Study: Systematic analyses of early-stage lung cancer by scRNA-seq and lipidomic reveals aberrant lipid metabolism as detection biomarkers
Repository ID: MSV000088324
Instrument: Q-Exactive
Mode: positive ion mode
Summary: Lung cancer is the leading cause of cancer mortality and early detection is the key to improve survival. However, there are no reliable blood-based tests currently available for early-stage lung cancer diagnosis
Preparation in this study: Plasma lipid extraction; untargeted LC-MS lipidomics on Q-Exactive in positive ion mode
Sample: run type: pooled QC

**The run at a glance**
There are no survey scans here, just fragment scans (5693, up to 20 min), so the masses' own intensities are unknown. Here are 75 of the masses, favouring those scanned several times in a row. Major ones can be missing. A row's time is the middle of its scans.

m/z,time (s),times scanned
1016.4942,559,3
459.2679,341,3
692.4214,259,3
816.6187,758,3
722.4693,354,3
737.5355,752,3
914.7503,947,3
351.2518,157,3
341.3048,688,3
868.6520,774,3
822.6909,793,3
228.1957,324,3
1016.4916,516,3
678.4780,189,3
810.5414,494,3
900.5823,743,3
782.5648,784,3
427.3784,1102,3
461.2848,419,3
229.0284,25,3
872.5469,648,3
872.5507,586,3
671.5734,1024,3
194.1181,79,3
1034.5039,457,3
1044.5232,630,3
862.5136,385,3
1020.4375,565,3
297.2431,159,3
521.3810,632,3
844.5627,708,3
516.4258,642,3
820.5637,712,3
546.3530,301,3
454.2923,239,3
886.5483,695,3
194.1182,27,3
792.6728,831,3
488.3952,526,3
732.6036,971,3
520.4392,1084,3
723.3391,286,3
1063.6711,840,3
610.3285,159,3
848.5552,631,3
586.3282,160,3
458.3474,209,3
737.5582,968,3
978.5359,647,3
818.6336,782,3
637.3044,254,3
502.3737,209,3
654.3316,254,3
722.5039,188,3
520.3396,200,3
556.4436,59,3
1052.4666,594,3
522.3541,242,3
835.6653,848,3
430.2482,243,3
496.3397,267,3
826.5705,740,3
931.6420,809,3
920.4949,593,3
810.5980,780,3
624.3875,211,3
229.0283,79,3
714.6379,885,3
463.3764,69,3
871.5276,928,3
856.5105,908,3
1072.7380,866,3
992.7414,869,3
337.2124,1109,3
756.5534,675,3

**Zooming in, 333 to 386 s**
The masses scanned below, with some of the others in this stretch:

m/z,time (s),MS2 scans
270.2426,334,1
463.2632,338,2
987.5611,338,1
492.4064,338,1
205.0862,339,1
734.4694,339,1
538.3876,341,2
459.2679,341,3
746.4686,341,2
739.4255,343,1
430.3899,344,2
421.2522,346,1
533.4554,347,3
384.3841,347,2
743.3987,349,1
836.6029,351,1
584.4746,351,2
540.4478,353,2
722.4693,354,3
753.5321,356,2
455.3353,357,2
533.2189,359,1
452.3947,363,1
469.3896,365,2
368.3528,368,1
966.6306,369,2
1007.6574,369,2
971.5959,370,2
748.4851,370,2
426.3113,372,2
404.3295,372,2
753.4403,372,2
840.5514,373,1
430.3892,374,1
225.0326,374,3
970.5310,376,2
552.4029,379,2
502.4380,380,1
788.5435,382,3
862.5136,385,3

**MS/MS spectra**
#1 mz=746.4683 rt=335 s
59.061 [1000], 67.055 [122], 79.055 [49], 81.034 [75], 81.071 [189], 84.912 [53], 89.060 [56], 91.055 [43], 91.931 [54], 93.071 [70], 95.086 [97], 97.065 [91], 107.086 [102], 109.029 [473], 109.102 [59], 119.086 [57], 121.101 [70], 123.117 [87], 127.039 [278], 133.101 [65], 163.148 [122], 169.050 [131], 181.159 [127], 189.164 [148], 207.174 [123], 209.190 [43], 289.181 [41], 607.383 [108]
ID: Tentative composition C38H68NO13+.
Peak formulas, by exact mass:
- 67.055 C5H7+
- 79.055 C6H7+
- 81.034 C5H5O+
- 81.071 C6H9+
- 89.060 C4H9O2+
- 91.055 C7H7+
- 93.071 C7H9+
- 95.086 C7H11+
- 97.065 C6H9O+
- 107.086 C8H11+
- 109.029 C6H5O2+
- 109.102 C8H13+
- 119.086 C9H11+
- 121.101 C9H13+
- 123.117 C9H15+
- 127.039 C6H7O3+
- 133.101 C10H13+
- 163.148 C12H19+
- 169.050 C8H9O4+
- 181.159 C12H21O+
- 189.164 C14H21+
- 207.174 C14H23O+
- 209.190 C14H25O+
- 289.181 C18H25O3+

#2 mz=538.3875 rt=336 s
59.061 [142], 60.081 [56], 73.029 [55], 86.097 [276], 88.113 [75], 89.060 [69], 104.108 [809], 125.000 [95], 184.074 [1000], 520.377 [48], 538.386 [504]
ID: LPC 19:0, C27H56NO7P, [M+H]+; lysophosphatidylcholine by its class-specific fragments.
Peak formulas, by exact mass:
- 60.081 C3H10N+
- 73.029 C3H5O2+
- 86.097 C5H12N+
- 88.113 C5H14N+
- 104.108 C5H14NO+
- 125.000 C2H6O4P+
- 520.377 C27H55NO6P+
- 538.386 C27H57NO7P+ precursor

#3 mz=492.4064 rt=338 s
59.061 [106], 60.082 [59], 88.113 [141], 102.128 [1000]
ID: Tentative composition C30H54NO4+.
Peak formulas, by exact mass:
- 60.082 C3H10N+
- 88.113 C5H14N+
- 102.128 C6H16N+

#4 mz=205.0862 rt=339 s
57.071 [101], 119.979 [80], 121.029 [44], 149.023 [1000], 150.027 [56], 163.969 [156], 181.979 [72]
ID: Tentatively Monobutyl phthalate, CCCCOC(=O)c1ccccc1C(=O)O or a related isomer (C12H14O4, [M+H-H2O]+). Class: Benzene and substituted derivatives.
Peak formulas, by exact mass:
- 57.071 C4H9+
- 121.029 C7H5O2+
- 149.023 C8H5O3+
Candidates for C12H14O4 [M+H-H2O]+, with the chance of each:
- 0.21 Monobutyl phthalate, CCCCOC(=O)c1ccccc1C(=O)O
- 0.79 not listed

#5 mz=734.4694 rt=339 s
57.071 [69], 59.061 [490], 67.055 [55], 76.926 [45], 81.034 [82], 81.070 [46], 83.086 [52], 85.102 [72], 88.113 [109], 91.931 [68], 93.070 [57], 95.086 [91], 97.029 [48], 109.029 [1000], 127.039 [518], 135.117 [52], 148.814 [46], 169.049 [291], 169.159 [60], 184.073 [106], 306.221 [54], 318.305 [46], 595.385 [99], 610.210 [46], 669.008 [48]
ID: C37H68NO13+; most likely C37H64O13 as [M+NH4]+. No structure assigned.
Peak formulas, by exact mass:
- 57.071 C4H9+
- 67.055 C5H7+
- 81.034 C5H5O+
- 81.070 C6H9+
- 83.086 C6H11+
- 85.102 C6H13+
- 93.070 C7H9+
- 95.086 C7H11+
- 97.029 C5H5O2+
- 109.029 C6H5O2+
- 127.039 C6H7O3+
- 135.117 C10H15+
- 169.049 C8H9O4+
- 169.159 C11H21O+
- 306.221 C22H28N+

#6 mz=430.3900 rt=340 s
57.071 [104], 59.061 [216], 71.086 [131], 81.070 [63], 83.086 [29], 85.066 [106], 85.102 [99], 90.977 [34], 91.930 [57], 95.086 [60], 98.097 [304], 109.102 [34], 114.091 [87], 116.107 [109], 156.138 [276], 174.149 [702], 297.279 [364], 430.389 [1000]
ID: C25H52NO4+; most likely C25H51NO4 as [M+H]+. No structure assigned. Class: Fatty Acyls.
Peak formulas, by exact mass:
- 57.071 C4H9+
- 71.086 C5H11+
- 81.070 C6H9+
- 83.086 C6H11+
- 85.066 C5H9O+
- 85.102 C6H13+
- 95.086 C7H11+
- 98.097 C6H12N+
- 109.102 C8H13+
- 114.091 C6H12NO+
- 116.107 C6H14NO+
- 156.138 C9H18NO+
- 174.149 C9H20NO2+
- 297.279 C19H37O2+
- 430.389 C25H52NO4+ precursor
Candidates for C25H51NO4 [M+H]+, with the chance of each:
- 0.19 CCCCCCCCCCCCCCCC(=O)OC(C)CN(CC(C)O)CC(C)O (in silico)
- 0.81 not listed

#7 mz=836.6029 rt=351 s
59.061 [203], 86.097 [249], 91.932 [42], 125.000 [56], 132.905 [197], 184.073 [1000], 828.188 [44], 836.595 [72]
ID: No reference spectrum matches. No formula scored well. Low-mass fragments fit 86.097 C5H12N+, 59.061 C2H7N2+.

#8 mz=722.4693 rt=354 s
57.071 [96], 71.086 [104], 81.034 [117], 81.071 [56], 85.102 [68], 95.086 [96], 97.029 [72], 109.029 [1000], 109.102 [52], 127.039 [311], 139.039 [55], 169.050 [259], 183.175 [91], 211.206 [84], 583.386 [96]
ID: C36H68NO13+; most likely C36H64O13 as [M+NH4]+. No structure assigned. Class: Saccharolipids.
Peak formulas, by exact mass:
- 57.071 C4H9+
- 71.086 C5H11+
- 81.034 C5H5O+
- 81.071 C6H9+
- 85.102 C6H13+
- 95.086 C7H11+
- 97.029 C5H5O2+
- 109.029 C6H5O2+
- 109.102 C8H13+
- 127.039 C6H7O3+
- 139.039 C7H7O3+
- 169.050 C8H9O4+
- 183.175 C12H23O+
- 211.206 C14H27O+
Candidates for C36H64O13 [M+NH4]+, with the chance of each:
- 0.18 CCCCCCCCCCCCCC(=O)OC1C(OC(C)=O)C(COC(C)=O)OC(OCC(O)C(O)CO)C1OC(=O)CCCCCCC (in silico)
- 0.10 CCCCCCCCCCCC(=O)OC1C(OCC(O)C(O)CO)OC(COC(C)=O)C(OC(C)=O)C1OC(=O)CCCCCCCCC
- 0.04 CCCCCCCCCCC(=O)OC1C(OCC(O)C(O)CO)OC(COC(C)=O)C(OC(C)=O)C1OC(=O)CCCCCCCCCC
- 0.03 CCCCCCCCCCCCCC(=O)OC1C(OCC(O)C(O)CO)OC(COC(C)=O)C(OC(C)=O)C1OC(=O)CCCCCCC (in silico)
- 0.65 not listed

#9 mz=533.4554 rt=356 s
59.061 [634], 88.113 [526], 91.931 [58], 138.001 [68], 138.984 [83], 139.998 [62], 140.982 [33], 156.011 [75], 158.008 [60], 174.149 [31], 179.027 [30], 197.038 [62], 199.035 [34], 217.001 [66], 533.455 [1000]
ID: Tentative composition C32H62NaO4+. Another ion of the same compound would help confirm this. Much of the strong signal is not assigned to this ion.

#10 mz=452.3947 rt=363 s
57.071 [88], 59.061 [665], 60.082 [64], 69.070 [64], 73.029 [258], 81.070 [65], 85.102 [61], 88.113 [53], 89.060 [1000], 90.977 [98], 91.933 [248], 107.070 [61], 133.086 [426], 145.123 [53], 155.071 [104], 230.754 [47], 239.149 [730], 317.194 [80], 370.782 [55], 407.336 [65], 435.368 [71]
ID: Tentatively CCCCCCCCCCCCCCOCCOCCOCCOCCOCCO or a related isomer (C24H50O6, [M+NH4]+). Class: Organooxygen compounds.
Peak formulas, by exact mass:
- 57.071 C4H9+
- 69.070 C5H9+
- 73.029 C3H5O2+
- 81.070 C6H9+
- 85.102 C6H13+
- 107.070 C4H11O3+
- 145.123 C8H17O2+
- 155.071 C8H11O3+
- 239.149 C10H23O6+
- 407.336 C22H47O6+
- 435.368 C24H51O6+

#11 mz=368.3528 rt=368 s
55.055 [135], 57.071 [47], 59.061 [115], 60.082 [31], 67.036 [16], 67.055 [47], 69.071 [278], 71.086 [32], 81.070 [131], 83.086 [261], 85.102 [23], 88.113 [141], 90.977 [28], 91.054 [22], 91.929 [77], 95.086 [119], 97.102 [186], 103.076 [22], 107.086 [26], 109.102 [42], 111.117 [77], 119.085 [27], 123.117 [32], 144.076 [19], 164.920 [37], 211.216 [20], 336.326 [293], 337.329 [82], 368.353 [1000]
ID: C23H46NO2+; most likely C23H45NO2 as [M+H]+. No structure assigned.
Peak formulas, by exact mass:
- 55.055 C4H7+
- 57.071 C4H9+
- 60.082 C3H10N+
- 67.055 C5H7+
- 69.071 C5H9+
- 71.086 C5H11+
- 81.070 C6H9+
- 83.086 C6H11+
- 85.102 C6H13+
- 88.113 C5H14N+
- 91.054 C7H7+
- 95.086 C7H11+
- 97.102 C7H13+
- 103.076 C5H11O2+
- 107.086 C8H11+
- 109.102 C8H13+
- 111.117 C8H15+
- 119.085 C9H11+
- 123.117 C9H15+
- 336.326 C22H42NO+
- 368.353 C23H46NO2+ precursor

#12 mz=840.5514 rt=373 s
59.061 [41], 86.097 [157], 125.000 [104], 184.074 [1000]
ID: The ion is best explained as C49H79NO8P+.
Peak formulas, by exact mass:
- 86.097 C5H12N+
- 125.000 C2H6O4P+

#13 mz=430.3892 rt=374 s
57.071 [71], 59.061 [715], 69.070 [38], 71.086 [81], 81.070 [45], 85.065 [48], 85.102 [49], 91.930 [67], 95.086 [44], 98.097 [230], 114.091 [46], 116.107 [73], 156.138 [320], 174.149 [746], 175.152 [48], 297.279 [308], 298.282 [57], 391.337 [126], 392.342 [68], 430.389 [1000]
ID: C25H52NO4+; most likely C25H51NO4 as [M+H]+. No structure assigned. Class: Fatty Acyls.
Peak formulas, by exact mass:
- 57.071 C4H9+
- 69.070 C5H9+
- 71.086 C5H11+
- 81.070 C6H9+
- 85.065 C5H9O+
- 85.102 C6H13+
- 95.086 C7H11+
- 98.097 C6H12N+
- 114.091 C6H12NO+
- 116.107 C6H14NO+
- 156.138 C9H18NO+
- 174.149 C9H20NO2+
- 297.279 C19H37O2+
- 430.389 C25H52NO4+ precursor
Candidates for C25H51NO4 [M+H]+, with the chance of each:
- 0.19 CCCCCCCCCCCCCCCC(=O)OC(C)CN(CC(C)O)CC(C)O (in silico)
- 0.81 not listed

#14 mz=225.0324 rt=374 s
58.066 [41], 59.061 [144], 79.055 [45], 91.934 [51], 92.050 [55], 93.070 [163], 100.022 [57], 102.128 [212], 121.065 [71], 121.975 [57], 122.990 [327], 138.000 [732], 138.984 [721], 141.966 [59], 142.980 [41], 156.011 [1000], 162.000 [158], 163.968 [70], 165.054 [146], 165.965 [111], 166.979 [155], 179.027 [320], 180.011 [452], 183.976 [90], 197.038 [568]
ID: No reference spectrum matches. No formula scored well. Mass differences fit CO to 197.038, CH3NO to 180.011, CH2O2 to 179.027. Low-mass fragments fit 93.070 C7H9+, 92.050 C6H6N+.

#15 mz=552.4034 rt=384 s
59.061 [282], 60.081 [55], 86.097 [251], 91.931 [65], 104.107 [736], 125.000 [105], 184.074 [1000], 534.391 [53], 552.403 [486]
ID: Level 3: LPC 20:0 | C28H58NO7P | [M+H]+.
Peak formulas, by exact mass:
- 60.081 C3H10N+
- 86.097 C5H12N+
- 104.107 C5H14NO+
- 125.000 C2H6O4P+
- 534.391 C28H57NO6P+
- 552.403 C28H59NO7P+ precursor

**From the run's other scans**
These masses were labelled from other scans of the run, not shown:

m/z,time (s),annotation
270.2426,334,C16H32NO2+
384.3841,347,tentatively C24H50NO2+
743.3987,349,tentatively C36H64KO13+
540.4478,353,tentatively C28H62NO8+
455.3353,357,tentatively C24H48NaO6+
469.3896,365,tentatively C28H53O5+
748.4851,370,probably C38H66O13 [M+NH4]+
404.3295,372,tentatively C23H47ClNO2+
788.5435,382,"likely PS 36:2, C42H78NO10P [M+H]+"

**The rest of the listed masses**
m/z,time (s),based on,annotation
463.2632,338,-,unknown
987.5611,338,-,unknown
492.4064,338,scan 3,tentatively C30H54NO4+
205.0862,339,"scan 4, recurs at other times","tentatively Monobutyl phthalate or an isomer, C12H14O4 [M+H-H2O]+, usually a lab contaminant (perhaps background, or a peak's tail)"
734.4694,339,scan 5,probably C37H64O13 [M+NH4]+
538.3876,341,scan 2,"LPC 19:0, C27H56NO7P [M+H]+"
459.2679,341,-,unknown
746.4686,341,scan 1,tentatively C38H68NO13+
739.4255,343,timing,probably [M+Na]+ of the molecule that gives 734.4694 (C37H64O13)
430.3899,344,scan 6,probably C25H51NO4 [M+H]+
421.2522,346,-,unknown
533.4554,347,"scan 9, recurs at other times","tentatively C32H62NaO4+ (the spectrum may be mixed) (perhaps background, or a peak's tail)"
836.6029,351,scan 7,unknown
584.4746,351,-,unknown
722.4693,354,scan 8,probably C36H64O13 [M+NH4]+
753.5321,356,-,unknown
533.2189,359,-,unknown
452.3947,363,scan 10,"tentatively CCCCCCCCCCCCCCOCCOCCOCCOCCOCCO or an isomer, C24H50O6 [M+NH4]+, usually a lab contaminant"
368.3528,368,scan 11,probably C23H45NO2 [M+H]+
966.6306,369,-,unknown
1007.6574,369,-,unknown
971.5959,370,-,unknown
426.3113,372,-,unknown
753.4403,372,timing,probably [M+Na]+ of the molecule that gives 748.4851 (C38H66O13)
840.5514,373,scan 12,C49H79NO8P+
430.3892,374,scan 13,probably C25H51NO4 [M+H]+
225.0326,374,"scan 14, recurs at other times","unknown (perhaps background, or a peak's tail)"
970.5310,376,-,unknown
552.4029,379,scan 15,"LPC 20:0, C28H58NO7P [M+H]+"
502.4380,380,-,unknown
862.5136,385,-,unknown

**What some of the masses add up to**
- At 339 s, 2 masses probably come from one molecule, C37H64O13: 734.4694 [M+NH4]+ and 739.4255 [M+Na]+.
- At 370 s, 2 masses probably come from one molecule, C38H66O13: 748.4851 [M+NH4]+ and 753.4403 [M+Na]+.